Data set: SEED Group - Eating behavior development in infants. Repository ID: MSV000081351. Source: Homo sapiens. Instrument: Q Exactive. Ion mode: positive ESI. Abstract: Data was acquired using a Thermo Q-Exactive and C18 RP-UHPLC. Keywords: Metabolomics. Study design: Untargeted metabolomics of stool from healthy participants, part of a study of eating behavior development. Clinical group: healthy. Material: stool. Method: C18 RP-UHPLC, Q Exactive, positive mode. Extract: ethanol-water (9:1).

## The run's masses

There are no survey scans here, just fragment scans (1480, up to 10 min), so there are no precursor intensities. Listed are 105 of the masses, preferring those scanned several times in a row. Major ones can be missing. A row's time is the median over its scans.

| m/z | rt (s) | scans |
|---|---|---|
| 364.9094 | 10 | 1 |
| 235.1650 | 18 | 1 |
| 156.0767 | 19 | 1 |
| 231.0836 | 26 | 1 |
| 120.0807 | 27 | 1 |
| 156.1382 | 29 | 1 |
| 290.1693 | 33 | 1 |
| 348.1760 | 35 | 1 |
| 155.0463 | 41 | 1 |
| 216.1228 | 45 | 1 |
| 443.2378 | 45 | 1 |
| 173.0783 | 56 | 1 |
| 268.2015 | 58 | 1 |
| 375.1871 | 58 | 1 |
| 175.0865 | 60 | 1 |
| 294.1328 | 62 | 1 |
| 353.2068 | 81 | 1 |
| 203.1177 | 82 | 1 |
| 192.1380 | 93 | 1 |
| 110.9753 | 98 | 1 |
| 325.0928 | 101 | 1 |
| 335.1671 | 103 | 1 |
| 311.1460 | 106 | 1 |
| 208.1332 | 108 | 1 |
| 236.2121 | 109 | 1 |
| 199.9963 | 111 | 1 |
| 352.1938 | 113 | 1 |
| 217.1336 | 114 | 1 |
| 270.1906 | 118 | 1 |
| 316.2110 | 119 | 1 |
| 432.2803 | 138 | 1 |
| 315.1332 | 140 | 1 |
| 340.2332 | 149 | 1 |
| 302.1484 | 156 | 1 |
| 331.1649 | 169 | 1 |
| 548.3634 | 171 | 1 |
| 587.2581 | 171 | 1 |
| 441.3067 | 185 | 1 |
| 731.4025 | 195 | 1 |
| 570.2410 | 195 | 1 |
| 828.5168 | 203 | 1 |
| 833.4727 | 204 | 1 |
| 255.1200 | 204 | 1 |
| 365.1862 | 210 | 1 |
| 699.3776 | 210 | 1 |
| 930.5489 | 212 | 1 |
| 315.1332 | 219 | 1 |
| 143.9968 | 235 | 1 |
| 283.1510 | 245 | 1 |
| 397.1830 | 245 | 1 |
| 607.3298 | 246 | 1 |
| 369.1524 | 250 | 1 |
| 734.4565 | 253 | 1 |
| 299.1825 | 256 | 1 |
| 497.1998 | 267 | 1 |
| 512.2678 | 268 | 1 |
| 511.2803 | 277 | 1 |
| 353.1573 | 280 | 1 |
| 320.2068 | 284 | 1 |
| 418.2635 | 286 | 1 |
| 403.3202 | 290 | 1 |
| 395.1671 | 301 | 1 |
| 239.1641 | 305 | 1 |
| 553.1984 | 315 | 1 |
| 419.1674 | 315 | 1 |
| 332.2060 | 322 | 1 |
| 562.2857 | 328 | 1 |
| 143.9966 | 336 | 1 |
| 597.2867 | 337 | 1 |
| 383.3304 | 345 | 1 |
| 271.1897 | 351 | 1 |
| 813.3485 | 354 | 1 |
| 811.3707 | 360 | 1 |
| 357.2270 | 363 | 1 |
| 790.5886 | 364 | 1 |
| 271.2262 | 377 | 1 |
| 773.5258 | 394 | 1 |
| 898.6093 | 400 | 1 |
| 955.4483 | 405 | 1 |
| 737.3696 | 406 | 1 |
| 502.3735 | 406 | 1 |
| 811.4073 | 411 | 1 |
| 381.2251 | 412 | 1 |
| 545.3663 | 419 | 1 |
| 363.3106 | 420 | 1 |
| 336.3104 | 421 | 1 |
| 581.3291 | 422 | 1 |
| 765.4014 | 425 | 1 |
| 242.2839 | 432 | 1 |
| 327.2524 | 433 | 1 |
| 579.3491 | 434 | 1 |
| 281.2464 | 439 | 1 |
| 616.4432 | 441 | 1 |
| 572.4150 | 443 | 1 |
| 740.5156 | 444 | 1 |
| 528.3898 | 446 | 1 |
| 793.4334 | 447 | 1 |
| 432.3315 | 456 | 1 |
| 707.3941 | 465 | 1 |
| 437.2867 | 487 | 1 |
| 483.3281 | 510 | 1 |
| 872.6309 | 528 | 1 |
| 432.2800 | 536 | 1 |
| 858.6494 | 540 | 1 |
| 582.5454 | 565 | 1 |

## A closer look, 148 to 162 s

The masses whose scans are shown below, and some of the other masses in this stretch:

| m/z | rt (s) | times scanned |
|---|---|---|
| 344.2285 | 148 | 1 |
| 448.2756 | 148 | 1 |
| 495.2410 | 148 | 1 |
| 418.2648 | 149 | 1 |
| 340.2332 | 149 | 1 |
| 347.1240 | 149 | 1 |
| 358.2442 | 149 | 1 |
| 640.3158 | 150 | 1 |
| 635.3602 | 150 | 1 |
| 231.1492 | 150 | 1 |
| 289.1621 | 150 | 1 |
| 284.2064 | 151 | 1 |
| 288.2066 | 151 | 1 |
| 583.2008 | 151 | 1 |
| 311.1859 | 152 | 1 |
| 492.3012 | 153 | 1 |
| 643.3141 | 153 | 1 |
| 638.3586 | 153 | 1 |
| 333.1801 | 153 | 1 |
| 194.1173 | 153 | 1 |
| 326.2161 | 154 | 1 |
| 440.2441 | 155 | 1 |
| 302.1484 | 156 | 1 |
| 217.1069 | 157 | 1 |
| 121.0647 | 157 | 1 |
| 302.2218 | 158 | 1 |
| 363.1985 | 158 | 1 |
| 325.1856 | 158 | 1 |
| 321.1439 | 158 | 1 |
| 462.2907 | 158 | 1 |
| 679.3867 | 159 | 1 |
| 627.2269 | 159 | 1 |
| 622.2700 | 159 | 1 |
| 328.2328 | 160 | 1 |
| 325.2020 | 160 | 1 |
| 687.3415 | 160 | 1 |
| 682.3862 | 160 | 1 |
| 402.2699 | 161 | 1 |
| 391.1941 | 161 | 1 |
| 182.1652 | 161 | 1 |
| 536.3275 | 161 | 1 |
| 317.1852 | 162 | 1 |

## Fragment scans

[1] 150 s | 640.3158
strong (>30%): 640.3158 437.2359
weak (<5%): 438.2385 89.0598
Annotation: C26H51NNaO15+; most likely C26H51NO15 as [M+Na]+. No structure assigned. (p = 0.83). Likely class: Organooxygen compounds. This ion alone may not settle the call.
Assigned peaks: 89.0598 C4H9O2+ | 437.2359 C18H38NaO10+ | 640.3158 C26H51NNaO15+ precursor

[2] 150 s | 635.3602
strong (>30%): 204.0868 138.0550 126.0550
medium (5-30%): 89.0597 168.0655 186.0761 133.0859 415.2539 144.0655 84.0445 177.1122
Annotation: Comes out with scan 1, and the two masses fit one molecule, C26H51NO15, as [M+Na]+ there and [M+NH4]+ here. That would make the ion C26H55N2O15+.
Assigned peaks: 84.0445 C4H6NO+ | 89.0597 C4H9O2+ | 126.0550 C6H8NO2+ | 138.0550 C7H8NO2+ | 144.0655 C6H10NO3+ | 168.0655 C8H10NO3+ | 177.1122 C8H17O4+ | 186.0761 C8H12NO4+ | 204.0868 C8H14NO5+ | 415.2539 C18H39O10+
Candidates for C26H51NO15 [M+NH4]+, with the chance of each: CC(=O)NC1C(OCCOCCOCCOCCOCCOCCOCCOCCOCCO)OC(CO)C(O)C1O (in silico): 0.17 | none of these: 0.83

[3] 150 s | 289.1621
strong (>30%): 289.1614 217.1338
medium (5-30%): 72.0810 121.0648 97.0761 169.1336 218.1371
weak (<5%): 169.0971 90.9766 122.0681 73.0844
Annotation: The ion is C12H26NaO6+. This ion alone may not settle the call.

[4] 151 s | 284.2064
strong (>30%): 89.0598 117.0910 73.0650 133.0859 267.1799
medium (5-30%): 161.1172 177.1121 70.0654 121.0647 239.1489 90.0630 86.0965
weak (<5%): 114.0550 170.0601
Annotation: Tentatively 3,6,9,12,15-Pentaoxaheptadecan-1-ol, CCOCCOCCOCCOCCOCCO (C12H26O6, [M+NH4]+). (p = 0.61). Likely class: Organooxygen compounds.
Assigned peaks: 73.0650 C4H9O+ | 89.0598 C4H9O2+ | 117.0910 C6H13O2+ | 121.0647 C8H9O+ | 239.1489 C10H23O6+ (loss of C2H7N) | 267.1799 C12H27O6+ (loss of NH3)
Candidates for C12H26O6 [M+NH4]+, with the chance of each: 3,6,9,12,15-Pentaoxaheptadecan-1-ol, CCOCCOCCOCCOCCOCCO: 0.61 | none of these: 0.39

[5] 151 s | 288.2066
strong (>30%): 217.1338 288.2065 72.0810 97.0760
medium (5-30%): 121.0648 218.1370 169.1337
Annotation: Ranked ion formulas (unconfirmed): C17H26N3O+, score 0.88. If right, neutral C17H25N3O, [M+H]+. If C17H26N3O+: assigned product ions: 217.1338 C13H17N2O+, 169.1337 C9H17N2O+, 121.0648 C8H9O+, 97.0760 C5H9N2+, 72.0810 C4H10N+.

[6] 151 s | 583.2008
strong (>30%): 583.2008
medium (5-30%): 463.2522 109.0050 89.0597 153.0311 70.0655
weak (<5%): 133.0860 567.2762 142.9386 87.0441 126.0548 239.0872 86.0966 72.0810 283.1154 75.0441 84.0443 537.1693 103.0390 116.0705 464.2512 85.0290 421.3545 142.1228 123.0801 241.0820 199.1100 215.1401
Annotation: Low-mass fragments fit 116.0705 C5H10NO2+, 103.0390 C4H7O3+, 89.0597 C4H9O2+, 87.0441 C4H7O2+, 86.0966 C5H12N+, 84.0443 C4H6NO+, 75.0441 C3H7O2+, 72.0810 C4H10N+, 70.0655 C4H8N+.

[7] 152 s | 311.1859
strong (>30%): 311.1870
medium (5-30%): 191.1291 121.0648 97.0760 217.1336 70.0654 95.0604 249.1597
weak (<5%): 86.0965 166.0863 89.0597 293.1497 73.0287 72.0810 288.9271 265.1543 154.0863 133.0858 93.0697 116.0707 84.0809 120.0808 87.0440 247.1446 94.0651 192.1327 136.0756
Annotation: Low-mass fragments fit 121.0648 C8H9O+, 120.0808 C8H10N+, 116.0707 C5H10NO2+, 97.0760 C5H9N2+, 95.0604 C5H7N2+, 94.0651 C6H8N+, 93.0697 C7H9+, 89.0597 C4H9O2+, 87.0440 C4H7O2+, 86.0965 C5H12N+, 84.0809 C5H10N+, 73.0287 C3H5O2+, 72.0810 C4H10N+, 70.0654 C4H8N+.

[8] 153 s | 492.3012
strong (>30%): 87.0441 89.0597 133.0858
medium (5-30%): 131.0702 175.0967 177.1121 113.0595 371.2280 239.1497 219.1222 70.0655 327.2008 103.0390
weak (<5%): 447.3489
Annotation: Best ion formula, uncertain: C20H46NO12+. (p = 0.68). Likely class: Organooxygen compounds.
Assigned peaks: 87.0441 C4H7O2+ | 89.0597 C4H9O2+ | 103.0390 C4H7O3+ | 113.0595 C6H9O2+ | 131.0702 C6H11O3+ | 175.0967 C8H15O4+ | 177.1121 C8H17O4+ | 219.1222 C10H19O5+ | 239.1497 C10H23O6+ | 327.2008 C14H31O8+ | 371.2280 C16H35O9+

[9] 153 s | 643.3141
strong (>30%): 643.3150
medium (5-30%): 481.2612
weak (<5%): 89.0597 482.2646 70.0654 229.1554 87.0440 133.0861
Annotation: Best ion formula, uncertain: C26H52NaO16+. A better scan would help confirm this. (p = 0.69).
Assigned peaks: 87.0440 C4H7O2+ | 89.0597 C4H9O2+ | 481.2612 C20H42NaO11+ | 643.3150 C26H52NaO16+ precursor

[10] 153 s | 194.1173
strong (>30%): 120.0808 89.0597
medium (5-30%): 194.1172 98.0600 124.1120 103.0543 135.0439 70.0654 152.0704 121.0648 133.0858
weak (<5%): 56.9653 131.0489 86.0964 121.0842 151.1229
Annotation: Tentatively Ethyl L-phenylalanate, CCOC(=O)C(N)Cc1ccccc1 (C11H15NO2, [M+H]+). (p = 0.65).
Assigned peaks: 70.0654 C4H8N+ | 86.0964 C5H12N+ | 98.0600 C5H8NO+ (loss of C6H8O) | 103.0543 C8H7+ (loss of C3H9NO2) | 120.0808 C8H10N+ (loss of C3H6O2) | 121.0648 C8H9O+ (loss of C3H7NO) | 124.1120 C8H14N+ (loss of C3H2O2) | 131.0489 C9H7O+ | 135.0439 C8H7O2+ (loss of C3H9N) | 152.0704 C8H10NO2+ (loss of C3H6) | 194.1172 C11H16NO2+ precursor
Candidates for C11H15NO2 [M+H]+, with the chance of each: Ethyl L-phenylalanate, CCOC(=O)C(N)Cc1ccccc1: 0.65 | none of these: 0.35

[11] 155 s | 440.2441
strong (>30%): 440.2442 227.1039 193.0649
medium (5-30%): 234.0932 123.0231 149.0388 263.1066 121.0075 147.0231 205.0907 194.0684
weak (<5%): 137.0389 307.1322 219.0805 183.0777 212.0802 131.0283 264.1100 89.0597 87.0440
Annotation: Best ion formula, uncertain: C17H39NNaO10+. This ion alone may not settle the call.

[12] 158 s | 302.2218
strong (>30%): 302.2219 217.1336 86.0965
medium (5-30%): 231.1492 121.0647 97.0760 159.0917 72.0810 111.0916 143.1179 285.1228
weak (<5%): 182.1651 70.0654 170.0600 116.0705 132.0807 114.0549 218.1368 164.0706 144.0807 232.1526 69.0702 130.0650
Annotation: Ranked ion formulas (unconfirmed): C18H28N3O+, score 0.33. Low-mass fragments fit 159.0917 C10H11N2+, 144.0807 C10H10N+, 143.1179 C7H15N2O+, 132.0807 C9H10N+, 121.0647 C8H9O+, 111.0916 C6H11N2+, 97.0760 C5H9N2+, 86.0965 C5H12N+, 72.0810 C4H10N+, 70.0654 C4H8N+.

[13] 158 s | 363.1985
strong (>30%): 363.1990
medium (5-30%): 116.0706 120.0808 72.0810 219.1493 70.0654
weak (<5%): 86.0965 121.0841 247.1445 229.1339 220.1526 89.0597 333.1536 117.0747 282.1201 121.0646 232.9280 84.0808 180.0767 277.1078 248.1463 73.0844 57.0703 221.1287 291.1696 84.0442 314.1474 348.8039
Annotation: Low-mass fragments fit 120.0808 C8H10N+, 116.0706 C5H10NO2+, 89.0597 C4H9O2+, 86.0965 C5H12N+, 84.0808 C5H10N+, 72.0810 C4H10N+, 70.0654 C4H8N+.

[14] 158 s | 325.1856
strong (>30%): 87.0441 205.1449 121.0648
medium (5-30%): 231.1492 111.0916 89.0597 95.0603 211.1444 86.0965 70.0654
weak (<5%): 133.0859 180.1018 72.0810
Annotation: C14H29O8+; most likely C14H28O8 as [M+H]+. No structure assigned. A better scan would help confirm this. (p = 0.91).
Assigned peaks: 87.0441 C4H7O2+ | 89.0597 C4H9O2+ | 121.0648 C8H9O+
Candidates for C14H28O8 [M+H]+, with the chance of each: formylmethyl hexaethylene glycol, O=CCOCCOCCOCCOCCOCCOCCO: 0.17 | CCOC(=O)COCCOCCOCCOCCOCCO: 0.03 | none of these: 0.80

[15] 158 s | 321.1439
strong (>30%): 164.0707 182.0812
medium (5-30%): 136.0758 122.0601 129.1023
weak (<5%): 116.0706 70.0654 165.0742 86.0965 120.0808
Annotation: Best ion formula, uncertain: C16H21N2O5+. A better scan would help confirm this. (p = 0.77).
Assigned peaks: 70.0654 C4H8N+ | 86.0965 C5H12N+ | 116.0706 C5H10NO2+ | 120.0808 C8H10N+ | 122.0601 C7H8NO+ | 129.1023 C6H13N2O+ | 136.0758 C8H10NO+ | 164.0707 C9H10NO2+ | 182.0812 C9H12NO3+

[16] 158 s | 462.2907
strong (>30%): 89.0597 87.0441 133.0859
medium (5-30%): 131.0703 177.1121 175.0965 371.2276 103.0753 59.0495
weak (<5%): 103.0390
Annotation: [M+NH4]+ of C19H40O11; a weak lead is OCCOCCOCCOCCOCCOCCOCCOCCOCCOCO or something close to it. (p = 0.51).
Assigned peaks: 59.0495 C3H7O+ | 87.0441 C4H7O2+ | 89.0597 C4H9O2+ | 103.0390 C4H7O3+ | 103.0753 C5H11O2+ | 131.0703 C6H11O3+ | 175.0965 C8H15O4+ | 177.1121 C8H17O4+ | 371.2276 C16H35O9+ (loss of C3H9NO2)

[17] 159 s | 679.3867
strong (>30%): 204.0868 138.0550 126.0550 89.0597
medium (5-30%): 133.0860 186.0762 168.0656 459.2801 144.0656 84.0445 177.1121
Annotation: C28H59N2O16+; most likely C28H55NO16 as [M+NH4]+. No structure assigned. (p = 0.89). Likely class: Organooxygen compounds.
Assigned peaks: 84.0445 C4H6NO+ | 89.0597 C4H9O2+ | 126.0550 C6H8NO2+ | 138.0550 C7H8NO2+ | 144.0656 C6H10NO3+ | 168.0656 C8H10NO3+ | 177.1121 C8H17O4+ | 186.0762 C8H12NO4+ | 204.0868 C8H14NO5+ | 459.2801 C20H43O11+
Candidates for C28H55NO16 [M+NH4]+, with the chance of each: CC(=O)NC1C(OCCOCCOCCOCCOCCOCCOCCOCCOCCOCCO)OC(CO)C(O)C1O (in silico): 0.15 | CC(=O)NCC1OC(OCCOCCOCCOCCOCCOCCOCCOCCOCCOCCO)C(O)C(O)C1O (in silico): 0.03 | none of these: 0.82

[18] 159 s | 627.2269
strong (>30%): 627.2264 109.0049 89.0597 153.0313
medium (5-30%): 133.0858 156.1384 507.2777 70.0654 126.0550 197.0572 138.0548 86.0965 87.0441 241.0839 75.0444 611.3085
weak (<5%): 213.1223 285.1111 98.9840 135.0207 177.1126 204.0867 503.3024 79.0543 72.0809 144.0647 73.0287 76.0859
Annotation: Low-mass fragments fit 156.1384 C9H18NO+, 126.0550 C6H8NO2+, 89.0597 C4H9O2+, 87.0441 C4H7O2+, 86.0965 C5H12N+, 79.0543 C6H7+, 75.0444 C3H7O2+, 70.0654 C4H8N+.

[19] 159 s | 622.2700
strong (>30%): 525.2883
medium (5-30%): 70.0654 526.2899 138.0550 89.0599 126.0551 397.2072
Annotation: Best ion formula, uncertain: C22H49NNaO15S+. This ion alone may not settle the call. (p = 0.70).
Assigned peaks: 70.0654 C4H8N+ | 89.0599 C4H9O2+ | 126.0551 C6H8NO2+ | 138.0550 C7H8NO2+ | 525.2883 C22H46NaO12+ (loss of H3NO3S)

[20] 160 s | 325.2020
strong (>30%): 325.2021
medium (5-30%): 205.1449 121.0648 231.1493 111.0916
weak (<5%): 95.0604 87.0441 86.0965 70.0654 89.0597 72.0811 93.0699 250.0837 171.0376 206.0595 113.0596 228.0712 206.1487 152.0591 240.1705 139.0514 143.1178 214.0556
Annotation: Ranked ion formulas (unconfirmed): C19H25N4O+, score 0.34. Low-mass fragments fit 121.0648 C8H9O+, 113.0596 C6H9O2+, 111.0916 C6H11N2+, 95.0604 C5H7N2+, 93.0699 C7H9+, 89.0597 C4H9O2+, 87.0441 C4H7O2+, 86.0965 C5H12N+, 72.0811 C4H10N+, 70.0654 C4H8N+.

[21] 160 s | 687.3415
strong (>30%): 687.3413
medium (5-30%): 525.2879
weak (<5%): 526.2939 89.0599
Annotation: C28H56NaO17+; most likely C28H56O17 as [M+Na]+. No structure assigned. (p = 0.78).
Assigned peaks: 89.0599 C4H9O2+ | 525.2879 C22H46NaO12+ | 687.3413 C28H56NaO17+ precursor
Candidates for C28H56O17 [M+Na]+, with the chance of each: OCCOCCOCCOCCOCCOCCOCCOCCOCCOCCOCCOC1OC(CO)C(O)C(O)C1O (in silico): 0.18 | none of these: 0.82

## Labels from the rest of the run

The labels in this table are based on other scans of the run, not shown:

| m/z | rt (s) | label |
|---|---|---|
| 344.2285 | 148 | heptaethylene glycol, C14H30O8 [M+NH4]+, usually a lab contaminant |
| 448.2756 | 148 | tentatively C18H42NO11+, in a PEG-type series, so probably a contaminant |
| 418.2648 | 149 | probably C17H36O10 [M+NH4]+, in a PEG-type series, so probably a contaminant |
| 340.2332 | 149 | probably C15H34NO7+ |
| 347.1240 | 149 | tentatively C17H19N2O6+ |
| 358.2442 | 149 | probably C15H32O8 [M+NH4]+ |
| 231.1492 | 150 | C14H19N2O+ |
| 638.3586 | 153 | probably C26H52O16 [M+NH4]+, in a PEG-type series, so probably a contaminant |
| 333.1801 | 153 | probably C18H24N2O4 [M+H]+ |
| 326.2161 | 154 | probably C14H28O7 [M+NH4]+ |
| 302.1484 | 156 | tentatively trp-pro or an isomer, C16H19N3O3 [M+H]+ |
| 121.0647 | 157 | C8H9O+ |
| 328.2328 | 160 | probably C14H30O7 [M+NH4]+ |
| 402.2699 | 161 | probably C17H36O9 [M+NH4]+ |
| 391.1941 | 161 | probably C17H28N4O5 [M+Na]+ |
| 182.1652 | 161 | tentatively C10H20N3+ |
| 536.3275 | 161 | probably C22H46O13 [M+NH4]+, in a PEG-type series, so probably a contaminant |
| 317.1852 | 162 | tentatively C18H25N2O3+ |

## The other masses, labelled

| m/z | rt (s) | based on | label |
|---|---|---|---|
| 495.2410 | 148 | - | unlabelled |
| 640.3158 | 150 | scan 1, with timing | probably [M+Na]+ of the molecule that gives 635.3602 (C26H51NO15) |
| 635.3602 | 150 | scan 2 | probably C26H51NO15 [M+NH4]+ |
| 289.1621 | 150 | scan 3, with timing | probably [M+Na]+ of the molecule that gives 284.2064 (tentatively 3,6,9,12,15-Pentaoxaheptadecan-1-ol), usually a lab contaminant |
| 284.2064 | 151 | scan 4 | tentatively 3,6,9,12,15-Pentaoxaheptadecan-1-ol, C12H26O6 [M+NH4]+, usually a lab contaminant |
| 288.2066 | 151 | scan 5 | unlabelled |
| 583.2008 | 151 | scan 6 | unlabelled |
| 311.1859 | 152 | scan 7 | unlabelled |
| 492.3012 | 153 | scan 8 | tentatively C20H46NO12+, in a PEG-type series, so probably a contaminant |
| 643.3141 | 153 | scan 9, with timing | probably [M+Na]+ of the molecule that gives 638.3586 (C26H52O16), in a PEG-type series, so probably a contaminant |
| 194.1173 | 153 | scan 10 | tentatively Ethyl L-phenylalanate, C11H15NO2 [M+H]+ |
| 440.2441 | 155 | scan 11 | tentatively C17H39NNaO10+ |
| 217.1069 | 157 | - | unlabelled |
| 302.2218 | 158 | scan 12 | unlabelled |
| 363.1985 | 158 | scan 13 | unlabelled |
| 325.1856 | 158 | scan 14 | probably C14H28O8 [M+H]+ |
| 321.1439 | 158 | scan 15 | tentatively C16H21N2O5+ |
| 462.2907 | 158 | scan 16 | tentatively OCCOCCOCCOCCOCCOCCOCCOCCOCCOCO or an isomer, C19H40O11 [M+NH4]+, usually a lab contaminant |
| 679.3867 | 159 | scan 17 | probably C28H55NO16 [M+NH4]+ |
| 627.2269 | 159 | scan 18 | unlabelled |
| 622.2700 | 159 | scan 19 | tentatively C22H49NNaO15S+ |
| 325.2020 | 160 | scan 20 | unlabelled |
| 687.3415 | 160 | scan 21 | probably C28H56O17 [M+Na]+, in a PEG-type series, so probably a contaminant |
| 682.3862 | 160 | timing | probably [M+NH4]+ of the molecule that gives 687.3415 (C28H56O17), in a PEG-type series, so probably a contaminant |

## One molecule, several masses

- At 150 s, 2 masses probably come from one molecule, C26H51NO15: 635.3602 [M+NH4]+ and 640.3158 [M+Na]+.
- At 151 s, 2 masses probably come from one molecule, tentatively 3,6,9,12,15-Pentaoxaheptadecan-1-ol (C12H26O6), usually a lab contaminant: 284.2064 [M+NH4]+ and 289.1621 [M+Na]+.
- At 153 s, 2 masses probably come from one molecule, C26H52O16, in a PEG-type series, so probably a contaminant: 638.3586 [M+NH4]+ and 643.3141 [M+Na]+.
- At 160 s, 2 masses probably come from one molecule, C28H56O17, in a PEG-type series, so probably a contaminant: 687.3415 [M+Na]+ and 682.3862 [M+NH4]+.